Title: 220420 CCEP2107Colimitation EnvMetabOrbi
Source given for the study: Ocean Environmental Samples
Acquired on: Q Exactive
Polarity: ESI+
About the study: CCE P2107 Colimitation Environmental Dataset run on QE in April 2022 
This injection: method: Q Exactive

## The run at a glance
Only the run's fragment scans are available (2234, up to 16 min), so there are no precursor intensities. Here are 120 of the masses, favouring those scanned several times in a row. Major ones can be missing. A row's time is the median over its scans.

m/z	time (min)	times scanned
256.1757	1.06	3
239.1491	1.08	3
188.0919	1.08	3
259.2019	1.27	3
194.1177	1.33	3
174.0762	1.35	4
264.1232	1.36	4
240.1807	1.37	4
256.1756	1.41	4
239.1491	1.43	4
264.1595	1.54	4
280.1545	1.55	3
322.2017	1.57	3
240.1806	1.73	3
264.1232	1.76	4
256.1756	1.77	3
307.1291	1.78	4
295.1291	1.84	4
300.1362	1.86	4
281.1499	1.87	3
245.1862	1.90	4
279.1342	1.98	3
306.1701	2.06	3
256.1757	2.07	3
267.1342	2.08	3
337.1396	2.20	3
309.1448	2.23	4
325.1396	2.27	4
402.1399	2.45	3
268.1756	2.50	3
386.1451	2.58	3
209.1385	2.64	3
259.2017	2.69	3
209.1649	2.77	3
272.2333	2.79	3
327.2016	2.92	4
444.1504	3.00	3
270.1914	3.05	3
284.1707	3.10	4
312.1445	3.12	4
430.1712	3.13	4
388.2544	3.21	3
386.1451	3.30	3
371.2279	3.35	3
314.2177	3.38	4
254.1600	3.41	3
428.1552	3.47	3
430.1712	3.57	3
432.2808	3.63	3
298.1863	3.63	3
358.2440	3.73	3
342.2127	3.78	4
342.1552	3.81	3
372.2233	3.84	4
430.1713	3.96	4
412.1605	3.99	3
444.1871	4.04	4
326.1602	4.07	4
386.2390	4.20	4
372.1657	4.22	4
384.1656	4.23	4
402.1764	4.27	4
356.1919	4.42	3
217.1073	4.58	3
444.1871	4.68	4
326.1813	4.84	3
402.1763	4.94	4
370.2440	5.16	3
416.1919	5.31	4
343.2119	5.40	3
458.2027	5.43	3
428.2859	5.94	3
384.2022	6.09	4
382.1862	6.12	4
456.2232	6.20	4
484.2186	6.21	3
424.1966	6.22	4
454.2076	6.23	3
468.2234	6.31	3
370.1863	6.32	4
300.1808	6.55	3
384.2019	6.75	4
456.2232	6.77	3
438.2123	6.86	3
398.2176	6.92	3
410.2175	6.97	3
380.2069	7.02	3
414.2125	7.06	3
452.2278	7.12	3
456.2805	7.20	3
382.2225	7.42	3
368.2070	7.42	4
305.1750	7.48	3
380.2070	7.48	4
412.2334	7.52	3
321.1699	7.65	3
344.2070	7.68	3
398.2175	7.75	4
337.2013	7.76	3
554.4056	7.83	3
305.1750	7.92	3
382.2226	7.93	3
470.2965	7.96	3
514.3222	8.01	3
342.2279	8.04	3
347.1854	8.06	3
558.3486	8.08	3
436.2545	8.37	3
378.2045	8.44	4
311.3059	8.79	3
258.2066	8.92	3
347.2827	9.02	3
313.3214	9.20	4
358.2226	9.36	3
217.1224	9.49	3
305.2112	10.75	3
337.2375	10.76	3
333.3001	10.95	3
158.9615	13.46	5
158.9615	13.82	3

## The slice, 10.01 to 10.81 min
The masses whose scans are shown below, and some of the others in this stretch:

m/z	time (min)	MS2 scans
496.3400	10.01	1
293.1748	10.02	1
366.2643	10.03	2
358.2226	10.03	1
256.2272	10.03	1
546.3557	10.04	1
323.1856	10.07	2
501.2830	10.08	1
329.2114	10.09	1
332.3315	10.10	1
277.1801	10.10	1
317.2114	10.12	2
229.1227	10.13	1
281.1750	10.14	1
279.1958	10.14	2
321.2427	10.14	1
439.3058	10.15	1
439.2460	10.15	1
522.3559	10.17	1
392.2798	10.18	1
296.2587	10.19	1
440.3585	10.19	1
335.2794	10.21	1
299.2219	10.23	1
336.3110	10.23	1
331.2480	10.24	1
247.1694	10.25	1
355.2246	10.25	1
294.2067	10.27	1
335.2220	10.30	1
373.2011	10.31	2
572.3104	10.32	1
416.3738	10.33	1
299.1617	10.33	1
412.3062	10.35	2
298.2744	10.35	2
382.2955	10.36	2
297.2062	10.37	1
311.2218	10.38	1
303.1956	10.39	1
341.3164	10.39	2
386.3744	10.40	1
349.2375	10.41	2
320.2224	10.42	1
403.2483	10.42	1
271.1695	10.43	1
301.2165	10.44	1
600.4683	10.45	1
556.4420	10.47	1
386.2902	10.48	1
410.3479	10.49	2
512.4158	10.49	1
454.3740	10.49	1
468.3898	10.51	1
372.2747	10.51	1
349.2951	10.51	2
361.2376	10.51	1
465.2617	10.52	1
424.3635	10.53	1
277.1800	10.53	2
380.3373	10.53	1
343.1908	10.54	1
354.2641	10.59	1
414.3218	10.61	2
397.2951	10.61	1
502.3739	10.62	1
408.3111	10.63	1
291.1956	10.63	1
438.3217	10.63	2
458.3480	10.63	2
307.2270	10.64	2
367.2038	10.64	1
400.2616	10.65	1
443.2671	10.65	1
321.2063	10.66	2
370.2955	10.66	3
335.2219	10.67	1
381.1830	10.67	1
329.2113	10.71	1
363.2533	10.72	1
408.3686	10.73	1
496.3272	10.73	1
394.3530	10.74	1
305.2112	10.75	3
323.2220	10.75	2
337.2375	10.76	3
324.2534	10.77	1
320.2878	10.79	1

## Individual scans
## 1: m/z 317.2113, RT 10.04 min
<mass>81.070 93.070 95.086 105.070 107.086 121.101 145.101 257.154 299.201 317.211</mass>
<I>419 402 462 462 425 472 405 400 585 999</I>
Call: Likely formula C20H28O3 ([M+H]+, ion C20H29O3+).
Candidates for C20H28O3 [M+H]+, with the chance of each:
  hydroxyretinoate, CC(C=CC1=C(C)C(O)CCC1(C)C)=CC=CC(C)=CC(=O)O, p=0.39
  CC1=CCCC2(C)OC2CCC(C)=CC2OC(=O)C(C)=C2CC1, p=0.08
  Euniolide, C=C1C(=O)OC2CC(C)=CCCC(C)=CCCC3(C)OC3CC12, p=0.05
  not listed, p=0.48
Fragment ions:
  m/z 81.070 C6H9+
  m/z 93.070 C7H9+
  m/z 95.086 C7H11+
  m/z 105.070 C8H9+
  m/z 107.086 C8H11+
  m/z 121.101 C9H13+
  m/z 145.101 C11H13+
  m/z 257.154 C17H21O2+ (C3H8O lost)
  m/z 299.201 C20H27O2+ (H2O lost)
  m/z 317.211 C20H29O3+ (precursor)

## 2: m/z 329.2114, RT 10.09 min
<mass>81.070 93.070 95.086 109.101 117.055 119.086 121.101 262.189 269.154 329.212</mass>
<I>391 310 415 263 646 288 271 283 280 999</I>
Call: The ion is C21H29O3+.
Fragment ions:
  m/z 81.070 C6H9+
  m/z 93.070 C7H9+
  m/z 95.086 C7H11+
  m/z 109.101 C8H13+
  m/z 117.055 C5H9O3+
  m/z 119.086 C9H11+
  m/z 121.101 C9H13+
  m/z 269.154 C18H21O2+ (C3H8O lost)
  m/z 329.212 C21H29O3+ (precursor)

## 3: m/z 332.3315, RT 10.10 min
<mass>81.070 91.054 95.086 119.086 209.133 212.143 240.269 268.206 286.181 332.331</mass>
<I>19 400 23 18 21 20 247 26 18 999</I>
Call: [M]+ of C23H42N: Benzyl-dimethyl-tetradecylammonium, CCCCCCCCCCCCCC[N+](C)(C)Cc1ccccc1, or an isomer much like it.
Fragment ions:
  m/z 81.070 C6H9+
  m/z 91.054 C7H7+
  m/z 95.086 C7H11+
  m/z 119.086 C9H11+
  m/z 240.269 C16H34N+ (C7H8 lost)
  m/z 332.331 C23H42N+ (precursor)

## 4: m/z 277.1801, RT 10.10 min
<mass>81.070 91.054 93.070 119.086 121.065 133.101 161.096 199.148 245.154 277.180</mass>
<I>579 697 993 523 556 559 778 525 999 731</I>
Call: The ion is C17H25O3+.
Fragment ions:
  m/z 81.070 C6H9+
  m/z 91.054 C7H7+
  m/z 93.070 C7H9+
  m/z 119.086 C9H11+
  m/z 121.065 C8H9O+
  m/z 133.101 C10H13+
  m/z 161.096 C11H13O+
  m/z 199.148 C15H19+ (C2H6O3 lost)
  m/z 245.154 C16H21O2+ (CH4O lost)
  m/z 277.180 C17H25O3+ (precursor)

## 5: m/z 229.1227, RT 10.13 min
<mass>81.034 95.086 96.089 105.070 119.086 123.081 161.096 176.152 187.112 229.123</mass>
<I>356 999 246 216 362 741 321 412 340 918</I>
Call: The ion is C15H17O2+.
Fragment ions:
  m/z 81.034 C5H5O+
  m/z 95.086 C7H11+
  m/z 105.070 C8H9+
  m/z 119.086 C9H11+
  m/z 123.081 C8H11O+
  m/z 161.096 C11H13O+ (C4H4O lost)
  m/z 187.112 C13H15O+ (C2H2O lost)
  m/z 229.123 C15H17O2+ (precursor)

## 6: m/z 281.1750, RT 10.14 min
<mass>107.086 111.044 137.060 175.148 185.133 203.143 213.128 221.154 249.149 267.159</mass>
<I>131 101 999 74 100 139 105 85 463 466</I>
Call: Likely formula C16H24O4 ([M+H]+, ion C16H25O4+).
Fragment ions:
  m/z 107.086 C8H11+
  m/z 111.044 C6H7O2+
  m/z 137.060 C8H9O2+
  m/z 175.148 C13H19+
  m/z 185.133 C14H17+
  m/z 203.143 C14H19O+ (C2H6O3 lost)
  m/z 213.128 C15H17O+
  m/z 221.154 C14H21O2+ (C2H4O2 lost)
  m/z 249.149 C15H21O3+ (CH4O lost)
  m/z 267.159 C15H23O4+ (CH2 lost)

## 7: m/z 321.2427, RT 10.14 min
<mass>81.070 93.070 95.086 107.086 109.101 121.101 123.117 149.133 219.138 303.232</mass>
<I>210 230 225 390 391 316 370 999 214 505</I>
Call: The ion is C20H33O3+.
Fragment ions:
  m/z 81.070 C6H9+
  m/z 93.070 C7H9+
  m/z 95.086 C7H11+
  m/z 107.086 C8H11+
  m/z 109.101 C8H13+
  m/z 121.101 C9H13+
  m/z 123.117 C9H15+
  m/z 149.133 C11H17+
  m/z 219.138 C14H19O2+
  m/z 303.232 C20H31O2+ (H2O lost)

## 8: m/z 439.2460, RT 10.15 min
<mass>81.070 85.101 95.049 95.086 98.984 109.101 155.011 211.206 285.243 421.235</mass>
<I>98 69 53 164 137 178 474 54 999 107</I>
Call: The ion is C20H40O8P+. Likely class: Glycerophospholipids.
Fragment ions:
  m/z 81.070 C6H9+
  m/z 85.101 C6H13+
  m/z 95.049 C6H7O+
  m/z 95.086 C7H11+
  m/z 98.984 H4O4P+
  m/z 109.101 C8H13+
  m/z 155.011 C3H8O5P+
  m/z 211.206 C14H27O+
  m/z 285.243 C17H33O3+
  m/z 421.235 C20H38O7P+ (H2O lost)

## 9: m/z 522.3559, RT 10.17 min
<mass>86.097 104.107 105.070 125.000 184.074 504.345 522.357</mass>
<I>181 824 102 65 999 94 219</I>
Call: lysophosphatidylcholine; LPC 18:1; C26H52NO7P; [M+H]+. The chain is known only by its carbons and double bonds.
Fragment ions:
  m/z 86.097 C5H12N+
  m/z 104.107 C5H14NO+
  m/z 105.070 C8H9+
  m/z 125.000 C2H6O4P+
  m/z 184.074 C5H15NO4P+
  m/z 504.345 C26H51NO6P+ (H2O lost)
  m/z 522.357 C26H53NO7P+ (precursor)

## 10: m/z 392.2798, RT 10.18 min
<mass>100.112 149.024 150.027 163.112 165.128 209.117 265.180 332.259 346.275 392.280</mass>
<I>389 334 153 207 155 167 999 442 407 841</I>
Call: The ion is C23H38NO4+.
Fragment ions:
  m/z 100.112 C6H14N+
  m/z 149.024 C8H5O3+
  m/z 163.112 C11H15O+
  m/z 165.128 C11H17O+
  m/z 209.117 C12H17O3+
  m/z 265.180 C16H25O3+
  m/z 332.259 C21H34NO2+ (C2H4O2 lost)
  m/z 346.275 C22H36NO2+ (CH2O2 lost)
  m/z 392.280 C23H38NO4+ (precursor)

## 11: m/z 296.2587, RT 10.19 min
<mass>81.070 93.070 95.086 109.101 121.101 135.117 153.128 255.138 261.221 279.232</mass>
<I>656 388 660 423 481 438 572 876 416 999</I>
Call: The ion is C18H34NO2+.
Fragment ions:
  m/z 81.070 C6H9+
  m/z 93.070 C7H9+
  m/z 95.086 C7H11+
  m/z 109.101 C8H13+
  m/z 121.101 C9H13+
  m/z 135.117 C10H15+
  m/z 153.128 C10H17O+
  m/z 261.221 C18H29O+ (H2O + NH3 lost)
  m/z 279.232 C18H31O2+ (NH3 lost)

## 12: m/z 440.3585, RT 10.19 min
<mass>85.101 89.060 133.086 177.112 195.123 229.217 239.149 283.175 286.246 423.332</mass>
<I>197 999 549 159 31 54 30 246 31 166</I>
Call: Likely formula C22H46O7 ([M+NH4]+, ion C22H50NO7+).
Candidates for C22H46O7 [M+NH4]+, with the chance of each:
  CCCCCCCCCCOCCOCCOCCOCCOCCOCCO, p=0.45
  CC(C)CCCCCCCOCCOCCOCCOCCOCCOCCO, p=0.06
  not listed, p=0.49
Fragment ions:
  m/z 85.101 C6H13+
  m/z 89.060 C4H9O2+
  m/z 133.086 C6H13O3+
  m/z 177.112 C8H17O4+
  m/z 229.217 C14H29O2+
  m/z 283.175 C12H27O7+
  m/z 423.332 C22H47O7+ (NH3 lost)

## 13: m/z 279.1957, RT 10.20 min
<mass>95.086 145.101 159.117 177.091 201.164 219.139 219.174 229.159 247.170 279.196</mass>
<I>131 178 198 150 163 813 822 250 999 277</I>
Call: The ion is C17H27O3+.
Fragment ions:
  m/z 95.086 C7H11+
  m/z 145.101 C11H13+
  m/z 159.117 C12H15+
  m/z 177.091 C11H13O2+
  m/z 201.164 C15H21+ (C2H6O3 lost)
  m/z 219.139 C14H19O2+ (C3H8O lost)
  m/z 219.174 C15H23O+ (C2H4O2 lost)
  m/z 229.159 C16H21O+
  m/z 247.170 C16H23O2+ (CH4O lost)
  m/z 279.196 C17H27O3+ (precursor)

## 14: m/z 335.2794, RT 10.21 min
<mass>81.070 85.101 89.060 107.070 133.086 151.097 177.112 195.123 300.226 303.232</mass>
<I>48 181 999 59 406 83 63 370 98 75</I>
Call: Likely formula C18H38O5 ([M+H]+, ion C18H39O5+). Likely class: Organooxygen compounds.
Fragment ions:
  m/z 81.070 C6H9+
  m/z 85.101 C6H13+
  m/z 107.070 C4H11O3+
  m/z 151.097 C6H15O4+
  m/z 195.123 C8H19O5+

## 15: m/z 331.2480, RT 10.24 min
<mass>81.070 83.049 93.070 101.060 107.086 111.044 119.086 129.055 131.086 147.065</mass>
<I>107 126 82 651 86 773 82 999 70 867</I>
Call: Likely formula C18H34O5 ([M+H]+, ion C18H35O5+).
Fragment ions:
  m/z 81.070 C6H9+
  m/z 83.049 C5H7O+
  m/z 93.070 C7H9+
  m/z 101.060 C5H9O2+
  m/z 107.086 C8H11+
  m/z 111.044 C6H7O2+
  m/z 119.086 C9H11+
  m/z 129.055 C6H9O3+
  m/z 131.086 C10H11+
  m/z 147.065 C6H11O4+

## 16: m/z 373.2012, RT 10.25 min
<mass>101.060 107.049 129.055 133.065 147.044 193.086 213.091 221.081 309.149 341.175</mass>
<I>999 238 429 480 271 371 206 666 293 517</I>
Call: The ion is C22H29O5+.
Fragment ions:
  m/z 101.060 C5H9O2+
  m/z 107.049 C7H7O+
  m/z 129.055 C6H9O3+
  m/z 133.065 C9H9O+
  m/z 147.044 C9H7O2+
  m/z 193.086 C11H13O3+
  m/z 213.091 C14H13O2+
  m/z 221.081 C12H13O4+
  m/z 309.149 C20H21O3+
  m/z 341.175 C21H25O4+ (CH4O lost)

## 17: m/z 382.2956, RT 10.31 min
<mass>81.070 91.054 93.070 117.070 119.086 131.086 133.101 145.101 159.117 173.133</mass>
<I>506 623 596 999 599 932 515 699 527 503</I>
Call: The ion is C22H40NO4+.
Fragment ions:
  m/z 81.070 C6H9+
  m/z 91.054 C7H7+
  m/z 93.070 C7H9+
  m/z 117.070 C9H9+
  m/z 119.086 C9H11+
  m/z 131.086 C10H11+
  m/z 133.101 C10H13+
  m/z 145.101 C11H13+
  m/z 159.117 C12H15+
  m/z 173.133 C13H17+

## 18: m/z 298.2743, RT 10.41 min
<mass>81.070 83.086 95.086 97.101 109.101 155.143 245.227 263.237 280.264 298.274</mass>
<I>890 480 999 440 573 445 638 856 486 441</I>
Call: The ion is C18H36NO2+. Likely class: Fatty Acyls.
Fragment ions:
  m/z 81.070 C6H9+
  m/z 83.086 C6H11+
  m/z 95.086 C7H11+
  m/z 97.101 C7H13+
  m/z 109.101 C8H13+
  m/z 155.143 C10H19O+
  m/z 245.227 C18H29+ (2 H2O + NH3 lost)
  m/z 263.237 C18H31O+ (H2O + NH3 lost)
  m/z 280.264 C18H34NO+ (H2O lost)
  m/z 298.274 C18H36NO2+ (precursor)

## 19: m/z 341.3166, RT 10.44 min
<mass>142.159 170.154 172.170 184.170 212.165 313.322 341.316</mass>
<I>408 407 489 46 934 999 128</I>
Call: The ion is C20H41N2O2+.
Fragment ions:
  m/z 142.159 C9H20N+
  m/z 170.154 C10H20NO+
  m/z 172.170 C10H22NO+
  m/z 184.170 C11H22NO+
  m/z 212.165 C12H22NO2+
  m/z 313.322 C19H41N2O+ (CO lost)
  m/z 341.316 C20H41N2O2+ (precursor)

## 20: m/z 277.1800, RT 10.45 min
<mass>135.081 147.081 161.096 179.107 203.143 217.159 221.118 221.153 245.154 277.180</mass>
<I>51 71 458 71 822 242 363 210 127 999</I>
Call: The ion is C17H25O3+.
Fragment ions:
  m/z 135.081 C9H11O+
  m/z 147.081 C10H11O+
  m/z 161.096 C11H13O+
  m/z 179.107 C11H15O2+ (C6H10O lost)
  m/z 203.143 C14H19O+ (C3H6O2 lost)
  m/z 217.159 C15H21O+ (C2H4O2 lost)
  m/z 221.118 C13H17O3+ (C4H8 lost)
  m/z 221.153 C14H21O2+ (C3H4O lost)
  m/z 245.154 C16H21O2+ (CH4O lost)
  m/z 277.180 C17H25O3+ (precursor)

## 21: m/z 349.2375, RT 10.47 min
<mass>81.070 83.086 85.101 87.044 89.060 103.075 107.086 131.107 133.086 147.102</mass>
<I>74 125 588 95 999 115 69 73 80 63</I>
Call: Likely formula C21H32O4 ([M+H]+, ion C21H33O4+).
Fragment ions:
  m/z 81.070 C6H9+
  m/z 83.086 C6H11+
  m/z 85.101 C6H13+
  m/z 87.044 C4H7O2+
  m/z 103.075 C5H11O2+
  m/z 107.086 C8H11+
  m/z 131.107 C7H15O2+
  m/z 147.102 C7H15O3+

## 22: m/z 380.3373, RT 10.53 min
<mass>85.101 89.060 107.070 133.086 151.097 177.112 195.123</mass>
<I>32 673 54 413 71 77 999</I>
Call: [M+NH4]+ of C20H42O5; a weak lead is 3,6,9,12-Tetraoxatetracosan-1-ol, CCCCCCCCCCCCOCCOCCOCCOCCO or something close to it.
Fragment ions:
  m/z 107.070 C4H11O3+
  m/z 151.097 C6H15O4+
  m/z 195.123 C8H19O5+

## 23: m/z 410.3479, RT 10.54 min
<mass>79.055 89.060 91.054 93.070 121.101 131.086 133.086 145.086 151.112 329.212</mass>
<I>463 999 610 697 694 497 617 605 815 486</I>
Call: Likely formula C21H44O6 ([M+NH4]+, ion C21H48NO6+). This scan alone may not settle the call.
Candidates for C21H44O6 [M+NH4]+, with the chance of each:
  2-[2-[2-[2-(2-undecoxyethoxy)ethoxy]ethoxy]ethoxy]ethanol, CCCCCCCCCCCOCCOCCOCCOCCOCCO, p=0.16
  not listed, p=0.84
Fragment ions:
  m/z 79.055 C6H7+
  m/z 91.054 C7H7+
  m/z 93.070 C7H9+
  m/z 121.101 C9H13+
  m/z 131.086 C10H11+
  m/z 145.086 C7H13O3+
  m/z 151.112 C10H15O+

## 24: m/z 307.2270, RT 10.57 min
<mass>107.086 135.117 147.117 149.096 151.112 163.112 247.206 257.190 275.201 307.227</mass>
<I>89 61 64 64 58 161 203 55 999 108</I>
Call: Likely formula C19H30O3 ([M+H]+, ion C19H31O3+).
Fragment ions:
  m/z 107.086 C8H11+
  m/z 135.117 C10H15+
  m/z 147.117 C11H15+
  m/z 149.096 C10H13O+
  m/z 151.112 C10H15O+
  m/z 163.112 C11H15O+
  m/z 247.206 C17H27O+ (C2H4O2 lost)
  m/z 257.190 C18H25O+
  m/z 275.201 C18H27O2+ (CH4O lost)
  m/z 307.227 C19H31O3+ (precursor)

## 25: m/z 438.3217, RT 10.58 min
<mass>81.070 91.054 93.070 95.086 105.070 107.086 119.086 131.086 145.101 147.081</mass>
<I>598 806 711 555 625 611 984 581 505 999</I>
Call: The ion is C25H44NO5+.
Fragment ions:
  m/z 81.070 C6H9+
  m/z 91.054 C7H7+
  m/z 93.070 C7H9+
  m/z 95.086 C7H11+
  m/z 105.070 C8H9+
  m/z 107.086 C8H11+
  m/z 119.086 C9H11+
  m/z 131.086 C10H11+
  m/z 145.101 C11H13+
  m/z 147.081 C10H11O+

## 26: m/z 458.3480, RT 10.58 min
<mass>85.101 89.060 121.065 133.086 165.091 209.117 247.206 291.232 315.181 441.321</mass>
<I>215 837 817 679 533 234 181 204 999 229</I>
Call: Likely formula C25H44O6 ([M+NH4]+, ion C25H48NO6+).
Candidates for C25H44O6 [M+NH4]+, with the chance of each:
  CCCCCCC(C)(C)c1ccc(OCCOCCOCCOCCOCCO)cc1, p=0.28
  CCCCCCCCCc1ccc(OCCOCCOCCOCCOCCO)cc1, p=0.14
  not listed, p=0.58
Fragment ions:
  m/z 85.101 C6H13+
  m/z 121.065 C8H9O+
  m/z 165.091 C10H13O2+
  m/z 209.117 C12H17O3+
  m/z 247.206 C17H27O+
  m/z 315.181 C16H27O6+
  m/z 441.321 C25H45O6+ (NH3 lost)

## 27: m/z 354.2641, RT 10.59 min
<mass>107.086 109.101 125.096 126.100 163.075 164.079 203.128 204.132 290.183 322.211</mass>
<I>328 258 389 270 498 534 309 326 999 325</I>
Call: Tentative composition C20H36NO4+.
Fragment ions:
  m/z 107.086 C8H11+
  m/z 109.101 C8H13+
  m/z 125.096 C8H13O+
  m/z 163.075 C10H11O2+
  m/z 203.128 C10H19O4+

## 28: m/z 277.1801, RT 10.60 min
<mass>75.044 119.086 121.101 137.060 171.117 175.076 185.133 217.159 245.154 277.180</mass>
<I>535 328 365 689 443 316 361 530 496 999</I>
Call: The ion is C17H25O3+.
Fragment ions:
  m/z 75.044 C3H7O2+
  m/z 119.086 C9H11+
  m/z 121.101 C9H13+
  m/z 137.060 C8H9O2+
  m/z 171.117 C13H15+
  m/z 175.076 C11H11O2+
  m/z 185.133 C14H17+ (C3H8O3 lost)
  m/z 217.159 C15H21O+ (C2H4O2 lost)
  m/z 245.154 C16H21O2+ (CH4O lost)
  m/z 277.180 C17H25O3+ (precursor)

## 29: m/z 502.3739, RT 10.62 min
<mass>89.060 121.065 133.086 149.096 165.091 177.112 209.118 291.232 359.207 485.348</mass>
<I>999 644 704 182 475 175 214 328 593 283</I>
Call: Likely formula C27H48O7 ([M+NH4]+, ion C27H52NO7+).
Candidates for C27H48O7 [M+NH4]+, with the chance of each:
  CCCCCCC(C)(C)c1ccc(OCCOCCOCCOCCOCCOCCO)cc1, p=0.21
  CCCCCCCCCc1ccc(OCCOCCOCCOCCOCCOCCO)cc1, p=0.14
  not listed, p=0.65
Fragment ions:
  m/z 121.065 C8H9O+
  m/z 149.096 C10H13O+
  m/z 165.091 C10H13O2+
  m/z 209.118 C12H17O3+
  m/z 359.207 C18H31O7+
  m/z 485.348 C27H49O7+ (NH3 lost)

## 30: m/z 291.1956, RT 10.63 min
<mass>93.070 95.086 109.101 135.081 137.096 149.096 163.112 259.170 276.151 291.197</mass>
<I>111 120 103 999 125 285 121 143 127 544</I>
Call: The ion is C18H27O3+.
Fragment ions:
  m/z 93.070 C7H9+
  m/z 95.086 C7H11+
  m/z 109.101 C8H13+
  m/z 135.081 C9H11O+
  m/z 137.096 C9H13O+
  m/z 149.096 C10H13O+
  m/z 163.112 C11H15O+
  m/z 259.170 C17H23O2+ (CH4O lost)
  m/z 291.197 C18H27O3+ (precursor)

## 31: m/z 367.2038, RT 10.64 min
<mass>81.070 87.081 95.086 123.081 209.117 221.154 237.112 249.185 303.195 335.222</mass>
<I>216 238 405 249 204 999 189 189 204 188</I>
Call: Tentative composition C22H32KO2+. Another ion of the same compound would help confirm this.
Fragment ions:
  m/z 81.070 C6H9+
  m/z 87.081 C5H11O+
  m/z 95.086 C7H11+
  m/z 123.081 C8H11O+
  m/z 221.154 C14H21O2+
  m/z 249.185 C16H25O2+

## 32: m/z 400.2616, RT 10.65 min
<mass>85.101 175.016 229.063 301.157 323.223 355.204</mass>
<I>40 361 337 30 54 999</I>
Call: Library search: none. Tentative formulas, best first: C21H39NO4P+, score 0.87. Assuming C21H39NO4P+: fragment formulas: 355.204 C19H32O4P+, 229.063 C10H14O4P+, 175.016 C6H8O4P+, 85.101 C6H13+. Mass differences fit C2H7N to 355.204.

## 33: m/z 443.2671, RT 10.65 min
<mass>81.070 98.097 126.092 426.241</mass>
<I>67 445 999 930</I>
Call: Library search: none. Tentative formulas, best first: C27H36N2NaO2+, score 0.45. Mass differences fit NH3 to 426.241. By mass alone: 126.092 C7H12NO+, 98.097 C6H12N+, 81.070 C6H9+.

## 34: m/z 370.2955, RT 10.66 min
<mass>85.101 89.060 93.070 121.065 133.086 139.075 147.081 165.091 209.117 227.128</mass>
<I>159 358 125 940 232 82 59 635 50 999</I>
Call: Likely formula C21H36O4 ([M+NH4]+, ion C21H40NO4+). Likely class: Phenol ethers.
Candidates for C21H36O4 [M+NH4]+, with the chance of each:
  CCCCCCC(C)(C)c1ccc(OCCOCCOCCO)cc1, p=0.29
  not listed, p=0.71
Fragment ions:
  m/z 85.101 C6H13+
  m/z 93.070 C7H9+
  m/z 121.065 C8H9O+
  m/z 139.075 C8H11O2+
  m/z 147.081 C10H11O+
  m/z 165.091 C10H13O2+
  m/z 227.128 C12H19O4+

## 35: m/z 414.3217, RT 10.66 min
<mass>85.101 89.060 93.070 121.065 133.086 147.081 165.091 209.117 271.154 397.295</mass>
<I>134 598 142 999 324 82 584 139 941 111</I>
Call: Likely formula C23H40O5 ([M+NH4]+, ion C23H44NO5+).
Fragment ions:
  m/z 85.101 C6H13+
  m/z 93.070 C7H9+
  m/z 121.065 C8H9O+
  m/z 147.081 C10H11O+
  m/z 165.091 C10H13O2+
  m/z 209.117 C12H17O3+
  m/z 271.154 C14H23O5+
  m/z 397.295 C23H41O5+ (NH3 lost)

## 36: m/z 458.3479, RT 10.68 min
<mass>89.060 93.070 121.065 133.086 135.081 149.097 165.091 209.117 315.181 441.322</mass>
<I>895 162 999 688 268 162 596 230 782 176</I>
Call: The ion is C25H48NO6+.
Fragment ions:
  m/z 93.070 C7H9+
  m/z 121.065 C8H9O+
  m/z 135.081 C9H11O+
  m/z 149.097 C10H13O+
  m/z 165.091 C10H13O2+
  m/z 209.117 C12H17O3+
  m/z 315.181 C16H27O6+
  m/z 441.322 C25H45O6+ (NH3 lost)

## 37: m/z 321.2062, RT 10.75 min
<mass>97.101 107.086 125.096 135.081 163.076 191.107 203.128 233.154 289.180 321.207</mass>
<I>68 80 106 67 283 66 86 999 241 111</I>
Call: Likely formula C19H28O4 ([M+H]+, ion C19H29O4+).
Fragment ions:
  m/z 97.101 C7H13+
  m/z 107.086 C8H11+
  m/z 125.096 C8H13O+
  m/z 135.081 C9H11O+
  m/z 163.076 C10H11O2+
  m/z 191.107 C12H15O2+
  m/z 203.128 C10H19O4+
  m/z 233.154 C15H21O2+ (C4H8O2 lost)
  m/z 289.180 C18H25O3+ (CH4O lost)
  m/z 321.207 C19H29O4+ (precursor)

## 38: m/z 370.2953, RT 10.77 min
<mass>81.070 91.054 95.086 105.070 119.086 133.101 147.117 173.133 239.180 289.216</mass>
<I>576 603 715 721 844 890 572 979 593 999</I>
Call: Likely formula C21H36O4 ([M+NH4]+, ion C21H40NO4+).
Fragment ions:
  m/z 81.070 C6H9+
  m/z 91.054 C7H7+
  m/z 95.086 C7H11+
  m/z 105.070 C8H9+
  m/z 119.086 C9H11+
  m/z 133.101 C10H13+
  m/z 147.117 C11H15+
  m/z 173.133 C13H17+
  m/z 239.180 C18H23+
  m/z 289.216 C19H29O2+

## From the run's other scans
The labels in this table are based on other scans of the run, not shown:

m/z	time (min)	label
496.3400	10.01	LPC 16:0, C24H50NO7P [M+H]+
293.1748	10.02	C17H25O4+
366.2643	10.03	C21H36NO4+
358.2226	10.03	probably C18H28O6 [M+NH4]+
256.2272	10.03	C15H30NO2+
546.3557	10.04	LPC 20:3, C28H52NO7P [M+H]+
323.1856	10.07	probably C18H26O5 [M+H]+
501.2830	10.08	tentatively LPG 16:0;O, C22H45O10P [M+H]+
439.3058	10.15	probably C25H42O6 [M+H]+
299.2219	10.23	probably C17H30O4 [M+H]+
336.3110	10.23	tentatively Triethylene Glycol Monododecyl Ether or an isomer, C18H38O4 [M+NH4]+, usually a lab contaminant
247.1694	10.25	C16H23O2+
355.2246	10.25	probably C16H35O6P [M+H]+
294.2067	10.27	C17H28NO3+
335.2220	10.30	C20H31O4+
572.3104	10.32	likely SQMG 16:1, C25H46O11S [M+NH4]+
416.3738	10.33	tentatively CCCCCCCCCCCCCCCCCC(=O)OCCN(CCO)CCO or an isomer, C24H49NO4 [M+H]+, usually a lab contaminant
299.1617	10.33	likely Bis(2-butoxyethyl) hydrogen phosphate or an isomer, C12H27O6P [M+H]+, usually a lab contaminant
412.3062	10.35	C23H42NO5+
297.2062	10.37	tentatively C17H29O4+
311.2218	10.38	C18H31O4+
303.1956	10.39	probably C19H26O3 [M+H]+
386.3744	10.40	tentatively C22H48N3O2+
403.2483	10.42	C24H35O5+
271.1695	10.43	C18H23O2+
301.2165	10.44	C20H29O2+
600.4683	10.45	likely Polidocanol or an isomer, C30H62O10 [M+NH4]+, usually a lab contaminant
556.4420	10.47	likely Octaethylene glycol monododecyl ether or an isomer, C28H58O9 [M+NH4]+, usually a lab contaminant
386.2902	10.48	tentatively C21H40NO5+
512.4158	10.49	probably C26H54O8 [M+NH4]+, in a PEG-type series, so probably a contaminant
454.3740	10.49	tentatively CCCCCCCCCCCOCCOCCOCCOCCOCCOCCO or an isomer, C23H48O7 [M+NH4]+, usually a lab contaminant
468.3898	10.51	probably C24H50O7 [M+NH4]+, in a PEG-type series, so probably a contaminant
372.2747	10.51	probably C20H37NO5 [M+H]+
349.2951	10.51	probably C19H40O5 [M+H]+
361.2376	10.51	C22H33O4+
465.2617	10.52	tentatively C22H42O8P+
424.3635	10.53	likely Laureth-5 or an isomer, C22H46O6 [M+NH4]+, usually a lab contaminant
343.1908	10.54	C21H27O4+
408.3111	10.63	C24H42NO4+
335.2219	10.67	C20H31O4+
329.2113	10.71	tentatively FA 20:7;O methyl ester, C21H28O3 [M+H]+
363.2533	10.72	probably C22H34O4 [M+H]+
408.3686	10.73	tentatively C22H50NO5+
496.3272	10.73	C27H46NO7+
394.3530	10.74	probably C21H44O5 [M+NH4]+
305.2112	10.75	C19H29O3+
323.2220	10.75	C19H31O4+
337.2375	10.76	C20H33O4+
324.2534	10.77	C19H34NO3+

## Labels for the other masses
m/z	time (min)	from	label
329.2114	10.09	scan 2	C21H29O3+
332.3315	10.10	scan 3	Benzyl-dimethyl-tetradecylammonium or an isomer, C23H42N [M]+, usually a lab contaminant
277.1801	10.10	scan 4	C17H25O3+
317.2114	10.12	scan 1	probably C20H28O3 [M+H]+
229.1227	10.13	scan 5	C15H17O2+
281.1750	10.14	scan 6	probably C16H24O4 [M+H]+
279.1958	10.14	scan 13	C17H27O3+
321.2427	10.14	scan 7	C20H33O3+
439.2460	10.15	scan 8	C20H40O8P+
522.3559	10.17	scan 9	LPC 18:1, C26H52NO7P [M+H]+
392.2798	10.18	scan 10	C23H38NO4+
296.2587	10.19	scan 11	C18H34NO2+
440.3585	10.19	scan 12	probably C22H46O7 [M+NH4]+
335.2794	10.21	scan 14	probably C18H38O5 [M+H]+
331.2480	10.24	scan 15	probably C18H34O5 [M+H]+
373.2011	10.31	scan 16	C22H29O5+
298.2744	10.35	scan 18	C18H36NO2+
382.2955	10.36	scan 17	C22H40NO4+
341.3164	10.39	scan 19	C20H41N2O2+
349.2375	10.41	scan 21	probably C21H32O4 [M+H]+
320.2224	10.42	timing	probably [M+NH4]+ of the molecule that gives 303.1956 (C19H26O3)
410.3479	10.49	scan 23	probably C21H44O6 [M+NH4]+
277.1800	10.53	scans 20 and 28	C17H25O3+
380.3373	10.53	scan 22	tentatively 3,6,9,12-Tetraoxatetracosan-1-ol or an isomer, C20H42O5 [M+NH4]+, usually a lab contaminant
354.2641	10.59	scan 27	tentatively C20H36NO4+
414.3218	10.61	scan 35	probably C23H40O5 [M+NH4]+
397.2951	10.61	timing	probably [M+H]+ of the molecule that gives 414.3218 (C23H40O5)
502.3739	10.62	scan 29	probably C27H48O7 [M+NH4]+
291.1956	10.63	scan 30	C18H27O3+
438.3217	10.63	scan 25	C25H44NO5+
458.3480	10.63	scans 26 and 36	probably C25H44O6 [M+NH4]+
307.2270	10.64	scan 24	probably C19H30O3 [M+H]+
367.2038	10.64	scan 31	tentatively C22H32KO2+
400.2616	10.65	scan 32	no label
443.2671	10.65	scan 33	no label
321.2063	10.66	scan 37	probably C19H28O4 [M+H]+
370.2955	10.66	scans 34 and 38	probably C21H36O4 [M+NH4]+
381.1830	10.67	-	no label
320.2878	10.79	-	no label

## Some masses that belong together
- At 10.39 min, 2 masses probably come from one molecule, C19H26O3: 303.1956 [M+H]+ and 320.2224 [M+NH4]+.
- At 10.61 min, 2 masses probably come from one molecule, C23H40O5: 414.3218 [M+NH4]+ and 397.2951 [M+H]+.